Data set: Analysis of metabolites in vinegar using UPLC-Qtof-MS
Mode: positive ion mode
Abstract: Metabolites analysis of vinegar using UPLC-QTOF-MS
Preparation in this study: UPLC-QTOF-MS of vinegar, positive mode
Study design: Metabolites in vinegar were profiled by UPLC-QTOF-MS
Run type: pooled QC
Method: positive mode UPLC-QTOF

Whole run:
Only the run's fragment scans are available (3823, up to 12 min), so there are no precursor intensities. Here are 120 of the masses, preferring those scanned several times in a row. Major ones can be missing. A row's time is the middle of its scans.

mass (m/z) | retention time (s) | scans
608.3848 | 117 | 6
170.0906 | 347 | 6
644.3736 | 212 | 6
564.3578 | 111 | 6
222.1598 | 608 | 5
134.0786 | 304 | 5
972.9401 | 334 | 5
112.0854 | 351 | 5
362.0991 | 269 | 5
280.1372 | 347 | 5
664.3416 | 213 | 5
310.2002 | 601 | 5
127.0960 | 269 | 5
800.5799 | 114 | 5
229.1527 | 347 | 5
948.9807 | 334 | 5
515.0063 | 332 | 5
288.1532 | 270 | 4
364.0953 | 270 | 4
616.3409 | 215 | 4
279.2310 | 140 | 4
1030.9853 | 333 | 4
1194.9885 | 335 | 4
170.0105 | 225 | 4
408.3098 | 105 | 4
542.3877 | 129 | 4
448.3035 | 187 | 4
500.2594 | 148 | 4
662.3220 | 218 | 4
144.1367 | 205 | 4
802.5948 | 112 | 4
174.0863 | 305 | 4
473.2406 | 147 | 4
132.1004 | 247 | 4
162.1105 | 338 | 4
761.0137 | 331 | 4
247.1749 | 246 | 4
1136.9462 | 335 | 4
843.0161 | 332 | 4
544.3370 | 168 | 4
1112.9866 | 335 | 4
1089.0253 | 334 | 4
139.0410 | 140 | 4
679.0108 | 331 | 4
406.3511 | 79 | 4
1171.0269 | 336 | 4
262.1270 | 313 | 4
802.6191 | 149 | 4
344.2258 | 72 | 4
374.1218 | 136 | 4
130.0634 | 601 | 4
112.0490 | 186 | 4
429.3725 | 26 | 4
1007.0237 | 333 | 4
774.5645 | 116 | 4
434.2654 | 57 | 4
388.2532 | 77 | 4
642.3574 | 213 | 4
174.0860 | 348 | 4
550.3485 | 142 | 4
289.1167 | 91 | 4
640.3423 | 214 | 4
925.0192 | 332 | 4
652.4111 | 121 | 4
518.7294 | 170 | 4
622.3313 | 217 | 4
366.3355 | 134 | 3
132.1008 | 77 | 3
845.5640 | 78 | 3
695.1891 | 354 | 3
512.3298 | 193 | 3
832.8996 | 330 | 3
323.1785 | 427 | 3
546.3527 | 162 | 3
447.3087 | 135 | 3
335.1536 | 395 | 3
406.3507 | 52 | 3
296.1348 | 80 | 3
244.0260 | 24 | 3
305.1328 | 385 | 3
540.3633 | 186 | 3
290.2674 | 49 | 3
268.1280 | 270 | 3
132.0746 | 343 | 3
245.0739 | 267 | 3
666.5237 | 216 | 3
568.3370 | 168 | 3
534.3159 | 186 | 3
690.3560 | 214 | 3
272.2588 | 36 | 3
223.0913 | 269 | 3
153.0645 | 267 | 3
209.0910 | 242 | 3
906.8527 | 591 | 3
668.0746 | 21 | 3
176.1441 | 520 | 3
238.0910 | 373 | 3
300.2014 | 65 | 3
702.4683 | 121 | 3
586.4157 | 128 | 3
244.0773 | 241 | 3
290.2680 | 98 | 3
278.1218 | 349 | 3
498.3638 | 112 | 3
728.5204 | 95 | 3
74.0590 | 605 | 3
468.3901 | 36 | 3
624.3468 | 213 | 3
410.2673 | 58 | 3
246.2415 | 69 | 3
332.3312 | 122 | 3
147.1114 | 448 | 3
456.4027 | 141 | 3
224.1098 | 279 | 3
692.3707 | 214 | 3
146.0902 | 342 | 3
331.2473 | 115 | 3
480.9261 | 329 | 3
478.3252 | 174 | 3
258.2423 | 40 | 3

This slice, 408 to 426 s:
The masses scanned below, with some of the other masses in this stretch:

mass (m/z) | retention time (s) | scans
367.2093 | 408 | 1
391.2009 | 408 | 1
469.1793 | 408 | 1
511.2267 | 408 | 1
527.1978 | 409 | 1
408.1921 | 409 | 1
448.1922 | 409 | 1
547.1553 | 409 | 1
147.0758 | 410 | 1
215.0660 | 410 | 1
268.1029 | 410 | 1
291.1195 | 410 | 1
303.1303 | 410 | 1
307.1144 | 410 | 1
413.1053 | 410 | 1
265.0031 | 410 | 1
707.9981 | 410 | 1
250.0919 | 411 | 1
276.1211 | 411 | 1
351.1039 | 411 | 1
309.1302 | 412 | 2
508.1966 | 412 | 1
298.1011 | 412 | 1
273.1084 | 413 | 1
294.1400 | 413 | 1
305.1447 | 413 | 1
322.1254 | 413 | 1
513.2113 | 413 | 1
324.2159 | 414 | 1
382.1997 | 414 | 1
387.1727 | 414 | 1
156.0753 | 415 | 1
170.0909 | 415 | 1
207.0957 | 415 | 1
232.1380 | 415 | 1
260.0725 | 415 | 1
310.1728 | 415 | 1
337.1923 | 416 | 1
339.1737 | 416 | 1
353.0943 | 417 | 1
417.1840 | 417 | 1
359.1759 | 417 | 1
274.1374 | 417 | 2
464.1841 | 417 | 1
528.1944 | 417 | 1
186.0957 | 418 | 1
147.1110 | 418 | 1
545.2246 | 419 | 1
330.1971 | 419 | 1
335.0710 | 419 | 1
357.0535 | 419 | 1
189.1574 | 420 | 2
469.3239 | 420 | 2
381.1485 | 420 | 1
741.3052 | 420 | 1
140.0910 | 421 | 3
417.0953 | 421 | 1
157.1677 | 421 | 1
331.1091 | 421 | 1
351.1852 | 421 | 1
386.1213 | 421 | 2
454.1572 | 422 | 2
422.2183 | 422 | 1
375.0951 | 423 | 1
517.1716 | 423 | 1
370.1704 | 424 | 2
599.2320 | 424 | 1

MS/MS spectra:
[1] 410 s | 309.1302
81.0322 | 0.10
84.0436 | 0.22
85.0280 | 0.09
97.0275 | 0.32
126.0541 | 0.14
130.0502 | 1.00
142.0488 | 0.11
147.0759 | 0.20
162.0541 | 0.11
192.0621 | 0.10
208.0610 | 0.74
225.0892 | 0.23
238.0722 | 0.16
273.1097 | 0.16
[M+H]+ of C11H20N2O8; a weak lead is NC(=O)CCC(NCC(=O)C(O)C(O)C(O)CO)C(=O)O or something close to it.
Assigned peaks: 238.0722 = C11H12NO5+; 208.0610 = C10H10NO4+; 162.0541 = C9H8NO2+; 147.0759 = C5H11N2O3+; 142.0488 = C6H8NO3+; 130.0502 = C5H8NO3+; 126.0541 = C6H8NO2+; 97.0275 = C5H5O2+; 85.0280 = C4H5O2+; 84.0436 = C4H6NO+; 81.0322 = C5H5O+
Candidates for C11H20N2O8 [M+H]+, with the chance of each: 0.35 NC(=O)CCC(NCC(=O)C(O)C(O)C(O)CO)C(=O)O; 0.03 NC(=O)CCC(NC(C=O)C(O)C(O)C(O)CO)C(=O)O (in silico); 0.62 something else

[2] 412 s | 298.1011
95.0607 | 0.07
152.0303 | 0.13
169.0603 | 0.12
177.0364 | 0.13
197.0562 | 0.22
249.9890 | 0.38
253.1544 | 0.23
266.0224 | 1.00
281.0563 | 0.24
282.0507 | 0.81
The ion is C10H17N3NaO6+. This ion alone may not settle the call. Some main peaks are unassigned, so the spectrum may be mixed.

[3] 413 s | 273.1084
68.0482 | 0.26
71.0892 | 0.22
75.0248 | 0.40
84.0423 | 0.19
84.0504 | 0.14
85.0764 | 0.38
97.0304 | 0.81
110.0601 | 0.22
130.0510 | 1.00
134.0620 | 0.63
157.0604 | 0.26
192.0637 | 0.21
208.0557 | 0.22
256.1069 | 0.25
Comes out with scan 1, and together they fit one molecule, C11H20N2O8, as [M+H]+ there and [M+H-2H2O]+ here. Going by this scan only: Fragments with one fitting formula: 85.0764 C4H9N2+. No formula scored well. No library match.

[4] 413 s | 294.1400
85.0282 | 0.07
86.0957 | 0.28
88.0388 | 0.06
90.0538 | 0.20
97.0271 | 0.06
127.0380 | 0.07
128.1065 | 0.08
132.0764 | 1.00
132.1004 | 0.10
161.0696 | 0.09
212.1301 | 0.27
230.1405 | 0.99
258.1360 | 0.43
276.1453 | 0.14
Fragments with one fitting formula: 90.0538 C3H8NO2+, 88.0388 C3H6NO2+, 86.0957 C5H12N+. No formula scored well. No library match.

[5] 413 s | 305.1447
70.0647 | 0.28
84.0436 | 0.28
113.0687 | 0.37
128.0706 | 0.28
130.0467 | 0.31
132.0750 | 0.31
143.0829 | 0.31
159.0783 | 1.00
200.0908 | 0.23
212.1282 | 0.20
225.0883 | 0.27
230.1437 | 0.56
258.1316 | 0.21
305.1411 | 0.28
Best ion formula, uncertain: C11H21N4O6+.
Assigned peaks: 305.1411 = C11H21N4O6+ precursor; 200.0908 = C9H14NO4+; 132.0750 = C4H10N3O2+; 128.0706 = C6H10NO2+; 113.0687 = C5H9N2O+; 84.0436 = C4H6NO+; 70.0647 = C4H8N+

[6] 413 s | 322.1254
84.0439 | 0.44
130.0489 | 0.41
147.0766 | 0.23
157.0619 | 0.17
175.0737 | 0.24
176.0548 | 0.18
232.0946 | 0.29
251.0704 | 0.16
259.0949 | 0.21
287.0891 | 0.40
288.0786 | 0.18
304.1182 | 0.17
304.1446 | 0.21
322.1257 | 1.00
Precursor loses H2O + NH3 to 287.0891. Candidate ion formulas, none certain: C16H20NO6+ 0.82; C8H26N3O6P2+ 0.15. Top candidate: [M+H]+ of C16H19NO6. Assuming C16H20NO6+: assigned ions: 304.1182 C16H18NO5+, 287.0891 C16H15O5+, 259.0949 C15H15O4+, 251.0704 C16H11O3+, 232.0946 C13H14NO3+, 176.0548 C6H10NO5+, 175.0737 C11H11O2+, 157.0619 C11H9O+, 130.0489 C5H8NO3+, 84.0439 C4H6NO+. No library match.

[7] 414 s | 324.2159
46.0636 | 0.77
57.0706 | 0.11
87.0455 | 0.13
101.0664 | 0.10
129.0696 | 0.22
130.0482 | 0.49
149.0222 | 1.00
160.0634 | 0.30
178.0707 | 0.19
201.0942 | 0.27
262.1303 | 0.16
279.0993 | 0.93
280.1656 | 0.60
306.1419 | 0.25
Fragments with one fitting formula: 57.0706 C4H9+, 46.0636 C2H8N+. No formula scored well. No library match.

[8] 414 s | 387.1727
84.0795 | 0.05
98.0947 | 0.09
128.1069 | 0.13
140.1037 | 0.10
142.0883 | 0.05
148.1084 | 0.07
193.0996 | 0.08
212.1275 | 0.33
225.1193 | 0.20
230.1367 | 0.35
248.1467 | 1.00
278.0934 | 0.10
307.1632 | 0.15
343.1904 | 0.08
Precursor loses C6H10O5 to 225.1193. Fragments with one fitting formula: 98.0947 C6H12N+, 84.0795 C5H10N+. No formula scored well. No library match.

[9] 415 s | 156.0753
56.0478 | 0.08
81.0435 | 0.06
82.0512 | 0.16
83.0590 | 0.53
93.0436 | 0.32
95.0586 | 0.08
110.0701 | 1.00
Putatively histidine (C6H9N3O2, [M+H]+): NC(Cc1c[nH]cn1)C(=O)O.
Assigned peaks: 110.0701 = C5H8N3+ histidine immonium; 95.0586 = C5H7N2+ (CH3NO2 lost); 93.0436 = C5H5N2+ (CH5NO2 lost); 83.0590 = C4H7N2+ (C2H3NO2 lost); 81.0435 = C4H5N2+ (C2H5NO2 lost); 56.0478 = C3H6N+

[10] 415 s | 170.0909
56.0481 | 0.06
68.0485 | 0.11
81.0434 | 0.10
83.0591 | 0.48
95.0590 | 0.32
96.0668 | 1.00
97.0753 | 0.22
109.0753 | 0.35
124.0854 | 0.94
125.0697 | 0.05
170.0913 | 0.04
[M+H]+ of 1-Methyl-L-histidine (C7H11N3O2); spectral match. Cn1cnc(CC(N)C(=O)O)c1 Ambiguous: 3-methylhistidine (Cn1cncc1CC(N)C(=O)O) fits too.
Assigned peaks: 170.0913 = C7H12N3O2+ precursor; 125.0697 = C6H9N2O+ (CH3NO lost); 124.0854 = C6H10N3+ (CH2O2 lost); 109.0753 = C6H9N2+ (CH3NO2 lost); 97.0753 = C5H9N2+ (C2H3NO2 lost); 95.0590 = C5H7N2+ (C2H5NO2 lost); 83.0591 = C4H7N2+ (C3H5NO2 lost); 68.0485 = C4H6N+; 56.0481 = C3H6N+

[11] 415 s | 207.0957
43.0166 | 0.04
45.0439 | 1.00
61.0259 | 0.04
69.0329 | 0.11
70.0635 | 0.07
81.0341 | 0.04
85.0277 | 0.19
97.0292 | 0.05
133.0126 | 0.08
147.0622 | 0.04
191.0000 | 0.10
C7H15N2O5+; most likely C7H14N2O5 as [M+H]+. No structure assigned.
Assigned peaks: 133.0126 = C4H5O5+ (C3H10N2 lost); 97.0292 = C5H5O2+; 85.0277 = C4H5O2+; 81.0341 = C5H5O+; 70.0635 = C4H8N+; 69.0329 = C4H5O+; 43.0166 = C2H3O+
Candidates for C7H14N2O5 [M+H]+, with the chance of each: 0.07 NC=NC1OC(CO)C(O)C(O)C1O (in silico); 0.06 CN=NC1OC(CO)C(O)C(O)C1O (in silico); 0.87 something else

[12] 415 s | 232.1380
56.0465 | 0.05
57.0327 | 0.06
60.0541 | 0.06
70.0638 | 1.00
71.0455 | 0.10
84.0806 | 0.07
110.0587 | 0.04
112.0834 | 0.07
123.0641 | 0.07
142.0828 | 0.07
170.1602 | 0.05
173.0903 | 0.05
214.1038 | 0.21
[M+H]+ of C8H17N5O3; a weak lead is Arginylglycine, N=C(N)NCCCC(N)C(=O)NCC(=O)O or something close to it.
Assigned peaks: 173.0903 = C7H13N2O3+ (CH5N3 lost); 123.0641 = C5H7N4+; 110.0587 = C6H8NO+; 84.0806 = C5H10N+; 70.0638 = C4H8N+; 57.0327 = C3H5O+

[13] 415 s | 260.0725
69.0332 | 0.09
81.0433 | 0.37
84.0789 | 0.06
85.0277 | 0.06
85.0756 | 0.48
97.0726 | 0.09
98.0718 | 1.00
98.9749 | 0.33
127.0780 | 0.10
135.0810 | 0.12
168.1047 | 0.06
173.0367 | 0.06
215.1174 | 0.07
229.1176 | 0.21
Fragments with one fitting formula: 85.0756 C4H9N2+, 84.0789 C5H10N+. No formula scored well. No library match.

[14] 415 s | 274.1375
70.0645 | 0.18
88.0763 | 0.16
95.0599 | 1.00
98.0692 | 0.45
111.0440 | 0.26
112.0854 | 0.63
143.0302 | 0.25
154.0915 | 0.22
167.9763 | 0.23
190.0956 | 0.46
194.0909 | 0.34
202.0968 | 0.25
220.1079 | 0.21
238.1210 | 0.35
C11H20N3O5+; most likely C11H19N3O5 as [M+H]+. No structure assigned. This scan alone may not settle the call.
Assigned peaks: 220.1079 = C11H14N3O2+ (3 H2O lost); 202.0968 = C11H12N3O+; 194.0909 = C9H12N3O2+; 190.0956 = C10H12N3O+; 112.0854 = C5H10N3+; 111.0440 = C6H7O2+; 98.0692 = C4H8N3+; 95.0599 = C5H7N2+; 88.0763 = C4H10NO+; 70.0645 = C4H8N+
Candidates for C11H19N3O5 [M+H]+, with the chance of each: 0.07 O=CC(NCCc1c[nH]cn1)C(O)C(O)C(O)CO (in silico); 0.05 O=C(CNCCc1cnc[nH]1)C(O)C(O)C(O)CO (in silico); 0.88 something else

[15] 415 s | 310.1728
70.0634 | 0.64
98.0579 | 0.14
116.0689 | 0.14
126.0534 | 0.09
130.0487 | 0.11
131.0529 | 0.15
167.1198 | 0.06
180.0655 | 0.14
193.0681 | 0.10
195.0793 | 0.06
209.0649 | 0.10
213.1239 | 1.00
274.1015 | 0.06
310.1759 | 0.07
Best ion formula, uncertain: C15H24N3O4+.
Assigned peaks: 310.1759 = C15H24N3O4+ precursor; 213.1239 = C10H17N2O3+ (C5H7NO lost); 195.0793 = C14H11O+; 180.0655 = C9H10NO3+; 130.0487 = C5H8NO3+; 126.0534 = C6H8NO2+; 116.0689 = C5H10NO2+; 98.0579 = C5H8NO+; 70.0634 = C4H8N+
Candidates for C15H23N3O4 [M+H]+, with the chance of each: 0.39 Pro-Pro-Pro, O=C(O)C1CCCN1C(=O)C1CCCN1C(=O)C1CCCN1; 0.61 something else

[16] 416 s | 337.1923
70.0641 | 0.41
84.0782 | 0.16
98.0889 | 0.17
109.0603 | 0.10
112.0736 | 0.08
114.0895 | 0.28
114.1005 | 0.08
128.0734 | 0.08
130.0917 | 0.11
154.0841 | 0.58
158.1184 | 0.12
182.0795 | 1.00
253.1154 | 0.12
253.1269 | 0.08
Fragments with one fitting formula: 158.1184 C8H16NO2+, 70.0641 C4H8N+. No formula scored well. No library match.

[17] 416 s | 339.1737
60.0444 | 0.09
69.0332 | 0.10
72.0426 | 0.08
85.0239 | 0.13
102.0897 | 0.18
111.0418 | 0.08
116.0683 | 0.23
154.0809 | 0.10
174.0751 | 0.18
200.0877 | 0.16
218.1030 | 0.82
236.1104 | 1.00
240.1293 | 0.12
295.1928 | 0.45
Tentatively 1-Methyl-L-histidine, Cn1cnc(CC(N)C(=O)O)c1 (C7H11N3O2, [2M+H]+). This ion alone may not settle the call.
Assigned peaks: 236.1104 = C10H14N5O2+; 218.1030 = C10H12N5O+; 154.0809 = C3H12N3O4+; 102.0897 = C5H12NO+; 69.0332 = C4H5O+; 60.0444 = C2H6NO+

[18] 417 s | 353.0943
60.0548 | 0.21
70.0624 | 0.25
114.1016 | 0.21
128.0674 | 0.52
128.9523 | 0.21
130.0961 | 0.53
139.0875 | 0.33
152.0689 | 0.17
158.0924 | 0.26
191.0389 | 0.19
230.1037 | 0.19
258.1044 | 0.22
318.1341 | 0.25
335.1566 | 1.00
Comes out with scan 1, and the two masses fit one molecule, C11H20N2O8, as [M+H]+ there and [M+2Na-H]+ here. From this scan alone: Fragments with one fitting formula: 139.0875 C7H11N2O+. No formula scored well. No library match.

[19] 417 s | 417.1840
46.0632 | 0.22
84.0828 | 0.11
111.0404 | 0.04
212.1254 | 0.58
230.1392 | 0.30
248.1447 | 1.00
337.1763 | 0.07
Fragments with one fitting formula: 46.0632 C2H8N+. Candidate ion formulas, none certain: C18H29N2O9+ 0.11. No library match.

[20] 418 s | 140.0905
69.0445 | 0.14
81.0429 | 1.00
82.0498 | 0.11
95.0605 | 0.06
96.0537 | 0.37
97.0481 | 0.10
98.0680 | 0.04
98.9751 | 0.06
No formula scored well. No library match.

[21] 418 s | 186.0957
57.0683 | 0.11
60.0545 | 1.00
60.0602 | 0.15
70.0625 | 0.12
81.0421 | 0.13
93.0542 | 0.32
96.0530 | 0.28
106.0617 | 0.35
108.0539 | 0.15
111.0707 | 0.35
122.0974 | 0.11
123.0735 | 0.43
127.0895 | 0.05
Fragments with one fitting formula: 122.0974 C8H12N+. No formula scored well. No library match.

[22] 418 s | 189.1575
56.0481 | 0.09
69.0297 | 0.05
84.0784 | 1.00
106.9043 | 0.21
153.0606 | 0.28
Fragments with one fitting formula: 84.0784 C5H10N+, 56.0481 C3H6N+. Candidate ion formulas, none certain: C9H21N2O2+ 0.13. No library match.

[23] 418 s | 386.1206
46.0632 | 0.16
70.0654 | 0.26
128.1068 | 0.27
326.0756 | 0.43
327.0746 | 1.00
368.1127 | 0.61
Precursor loses H2O to 368.1127. Candidate ion formulas, none certain: C20H20NO7+ 0.84. Top candidate: [M+H]+ of C20H19NO7. Assuming C20H20NO7+: assigned ions: 368.1127 C20H18NO6+, 70.0654 C4H8N+, 46.0632 C2H8N+. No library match.

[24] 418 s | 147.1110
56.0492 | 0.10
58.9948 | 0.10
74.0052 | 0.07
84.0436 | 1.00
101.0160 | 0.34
The ion is C6H15N2O2+.
Assigned peaks: 84.0436 = C4H6NO+; 56.0492 = C3H6N+ (C3H9NO2 lost)

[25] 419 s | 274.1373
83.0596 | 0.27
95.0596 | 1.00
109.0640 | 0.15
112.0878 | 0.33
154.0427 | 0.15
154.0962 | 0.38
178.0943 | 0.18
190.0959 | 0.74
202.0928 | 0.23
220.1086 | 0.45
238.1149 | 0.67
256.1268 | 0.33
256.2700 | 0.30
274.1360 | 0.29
C11H20N3O5+; most likely C11H19N3O5 as [M+H]+. No structure assigned.
Assigned peaks: 274.1360 = C11H20N3O5+ precursor; 256.1268 = C11H18N3O4+ (H2O lost); 238.1149 = C11H16N3O3+ (2 H2O lost); 220.1086 = C11H14N3O2+ (3 H2O lost); 190.0959 = C10H12N3O+; 154.0962 = C7H12N3O+; 109.0640 = C7H9O+; 95.0596 = C5H7N2+; 83.0596 = C4H7N2+
Candidates for C11H19N3O5 [M+H]+, with the chance of each: 0.08 O=CC(NCCc1c[nH]cn1)C(O)C(O)C(O)CO (in silico); 0.05 O=C(CNCCc1cnc[nH]1)C(O)C(O)C(O)CO (in silico); 0.87 something else

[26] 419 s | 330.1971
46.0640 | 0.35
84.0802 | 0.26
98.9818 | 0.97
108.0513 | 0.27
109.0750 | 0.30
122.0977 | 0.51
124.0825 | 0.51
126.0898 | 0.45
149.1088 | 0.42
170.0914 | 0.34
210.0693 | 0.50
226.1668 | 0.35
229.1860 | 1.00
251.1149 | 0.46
Fragments with one fitting formula: 84.0802 C5H10N+, 46.0640 C2H8N+. No formula scored well. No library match.

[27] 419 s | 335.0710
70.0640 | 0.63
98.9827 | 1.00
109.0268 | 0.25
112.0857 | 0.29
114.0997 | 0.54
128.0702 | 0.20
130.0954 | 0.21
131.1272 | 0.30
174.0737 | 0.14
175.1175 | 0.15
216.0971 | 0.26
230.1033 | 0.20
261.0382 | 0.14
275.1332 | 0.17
Fragments with one fitting formula: 131.1272 C5H15N4+, 70.0640 C4H8N+. No formula scored well. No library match.

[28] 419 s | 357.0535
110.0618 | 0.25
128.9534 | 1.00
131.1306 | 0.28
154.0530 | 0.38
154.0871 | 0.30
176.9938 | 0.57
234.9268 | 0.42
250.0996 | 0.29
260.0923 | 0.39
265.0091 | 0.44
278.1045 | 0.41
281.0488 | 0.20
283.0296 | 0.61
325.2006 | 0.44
Precursor loses C6H12O6 to 176.9938. Fragments with one fitting formula: 154.0871 C8H12NO2+. No formula scored well. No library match.

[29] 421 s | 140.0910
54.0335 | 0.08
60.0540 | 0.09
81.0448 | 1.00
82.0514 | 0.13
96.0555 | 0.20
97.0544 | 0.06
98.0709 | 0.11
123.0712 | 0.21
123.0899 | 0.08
No formula scored well. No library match.

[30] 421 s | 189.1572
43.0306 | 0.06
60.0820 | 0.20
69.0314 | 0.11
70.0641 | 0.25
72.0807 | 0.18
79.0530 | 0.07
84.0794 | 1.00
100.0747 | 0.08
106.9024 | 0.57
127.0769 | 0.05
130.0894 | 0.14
The ion is C9H21N2O2+.
Assigned peaks: 100.0747 = C5H10NO+ (C4H11NO lost); 84.0794 = C5H10N+; 79.0530 = C6H7+; 72.0807 = C4H10N+; 70.0641 = C4H8N+; 69.0314 = C4H5O+; 60.0820 = C3H10N+

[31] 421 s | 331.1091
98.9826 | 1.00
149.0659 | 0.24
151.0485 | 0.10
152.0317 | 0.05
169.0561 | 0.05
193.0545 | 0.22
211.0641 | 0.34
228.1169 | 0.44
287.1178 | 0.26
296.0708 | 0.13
Precursor loses H2O + NH3 to 296.0708, CO2 to 287.1178. No formula scored well. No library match.

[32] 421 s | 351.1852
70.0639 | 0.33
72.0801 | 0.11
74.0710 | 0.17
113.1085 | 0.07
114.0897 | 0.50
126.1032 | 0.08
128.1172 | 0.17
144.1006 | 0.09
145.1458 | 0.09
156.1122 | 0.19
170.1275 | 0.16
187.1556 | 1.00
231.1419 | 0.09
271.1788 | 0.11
Fragments with one fitting formula: 113.1085 C6H13N2+, 74.0710 C2H8N3+, 72.0801 C4H10N+, 70.0639 C4H8N+. No formula scored well. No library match.

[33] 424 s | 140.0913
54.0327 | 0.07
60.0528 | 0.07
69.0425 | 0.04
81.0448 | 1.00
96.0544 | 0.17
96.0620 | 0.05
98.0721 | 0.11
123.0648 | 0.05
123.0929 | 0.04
Ion C5H10N5+; neutral C5H9N5, RDBE 4; structure open.
Assigned peaks: 123.0648 = C5H7N4+ (NH3 lost); 98.0721 = C4H8N3+ (CH2N2 lost); 96.0544 = C4H6N3+ (CH4N2 lost); 81.0448 = C4H5N2+ (CH5N3 lost); 69.0425 = C3H5N2+ (C2H5N3 lost); 54.0327 = C3H4N+ (C2H6N4 lost)

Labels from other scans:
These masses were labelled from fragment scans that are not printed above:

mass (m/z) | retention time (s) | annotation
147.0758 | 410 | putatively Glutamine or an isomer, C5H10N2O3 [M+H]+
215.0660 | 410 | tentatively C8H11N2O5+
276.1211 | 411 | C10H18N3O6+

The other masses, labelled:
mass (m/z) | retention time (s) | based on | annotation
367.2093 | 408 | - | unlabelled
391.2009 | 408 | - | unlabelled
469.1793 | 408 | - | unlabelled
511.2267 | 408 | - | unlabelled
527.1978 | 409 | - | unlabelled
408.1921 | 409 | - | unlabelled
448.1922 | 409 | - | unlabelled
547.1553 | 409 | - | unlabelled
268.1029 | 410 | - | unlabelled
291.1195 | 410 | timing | probably [M+H-H2O]+ of the molecule that gives 309.1302 (tentatively NC(=O)CCC(NCC(=O)C(O)C(O)C(O)CO)C(=O)O or an isomer)
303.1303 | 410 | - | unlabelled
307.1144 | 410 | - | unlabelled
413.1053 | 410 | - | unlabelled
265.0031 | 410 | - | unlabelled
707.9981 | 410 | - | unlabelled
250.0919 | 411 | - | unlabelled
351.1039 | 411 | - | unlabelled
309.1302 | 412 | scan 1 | tentatively NC(=O)CCC(NCC(=O)C(O)C(O)C(O)CO)C(=O)O or an isomer, C11H20N2O8 [M+H]+
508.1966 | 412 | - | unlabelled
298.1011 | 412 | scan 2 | probably C10H17N3NaO6+ (the spectrum may be mixed)
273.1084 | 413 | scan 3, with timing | probably [M+H-2H2O]+ of the molecule that gives 309.1302 (tentatively NC(=O)CCC(NCC(=O)C(O)C(O)C(O)CO)C(=O)O or an isomer)
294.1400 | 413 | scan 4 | unlabelled
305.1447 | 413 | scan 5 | tentatively C11H21N4O6+
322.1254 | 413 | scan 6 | unlabelled
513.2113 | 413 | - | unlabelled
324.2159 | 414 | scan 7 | unlabelled
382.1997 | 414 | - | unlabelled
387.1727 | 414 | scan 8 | unlabelled
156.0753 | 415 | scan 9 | putatively histidine, C6H9N3O2 [M+H]+
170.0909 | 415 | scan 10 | putatively 1-Methyl-L-histidine or an isomer, C7H11N3O2 [M+H]+
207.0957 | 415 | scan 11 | probably C7H14N2O5 [M+H]+
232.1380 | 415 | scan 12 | tentatively Arginylglycine or an isomer, C8H17N5O3 [M+H]+
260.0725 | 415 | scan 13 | unlabelled
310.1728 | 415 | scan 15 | tentatively C15H24N3O4+
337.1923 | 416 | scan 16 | unlabelled
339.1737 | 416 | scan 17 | tentatively 1-Methyl-L-histidine, C7H11N3O2 [2M+H]+
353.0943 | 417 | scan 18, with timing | probably [M+2Na-H]+ of the molecule that gives 309.1302 (tentatively NC(=O)CCC(NCC(=O)C(O)C(O)C(O)CO)C(=O)O or an isomer)
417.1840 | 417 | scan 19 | unlabelled
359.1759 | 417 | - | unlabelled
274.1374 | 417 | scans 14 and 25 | probably C11H19N3O5 [M+H]+
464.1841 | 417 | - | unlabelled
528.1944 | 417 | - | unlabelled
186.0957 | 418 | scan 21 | unlabelled
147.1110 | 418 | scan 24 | C6H15N2O2+
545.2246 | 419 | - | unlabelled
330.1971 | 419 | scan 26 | unlabelled
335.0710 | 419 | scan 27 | unlabelled
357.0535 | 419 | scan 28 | unlabelled
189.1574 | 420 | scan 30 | C9H21N2O2+
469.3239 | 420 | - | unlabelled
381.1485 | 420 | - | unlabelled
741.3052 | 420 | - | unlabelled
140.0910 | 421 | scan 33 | C5H10N5+
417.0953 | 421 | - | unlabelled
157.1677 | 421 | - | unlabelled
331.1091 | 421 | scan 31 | unlabelled
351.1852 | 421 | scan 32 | unlabelled
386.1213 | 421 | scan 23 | unlabelled
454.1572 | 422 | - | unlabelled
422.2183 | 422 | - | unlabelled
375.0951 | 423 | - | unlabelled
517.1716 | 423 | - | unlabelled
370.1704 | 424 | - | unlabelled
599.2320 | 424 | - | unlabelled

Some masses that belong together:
- At 412 s, 4 masses probably come from one molecule, tentatively NC(=O)CCC(NCC(=O)C(O)C(O)C(O)CO)C(=O)O or an isomer (C11H20N2O8): 309.1302 [M+H]+, 291.1195 [M+H-H2O]+, 273.1084 [M+H-2H2O]+ and 353.0943 [M+2Na-H]+.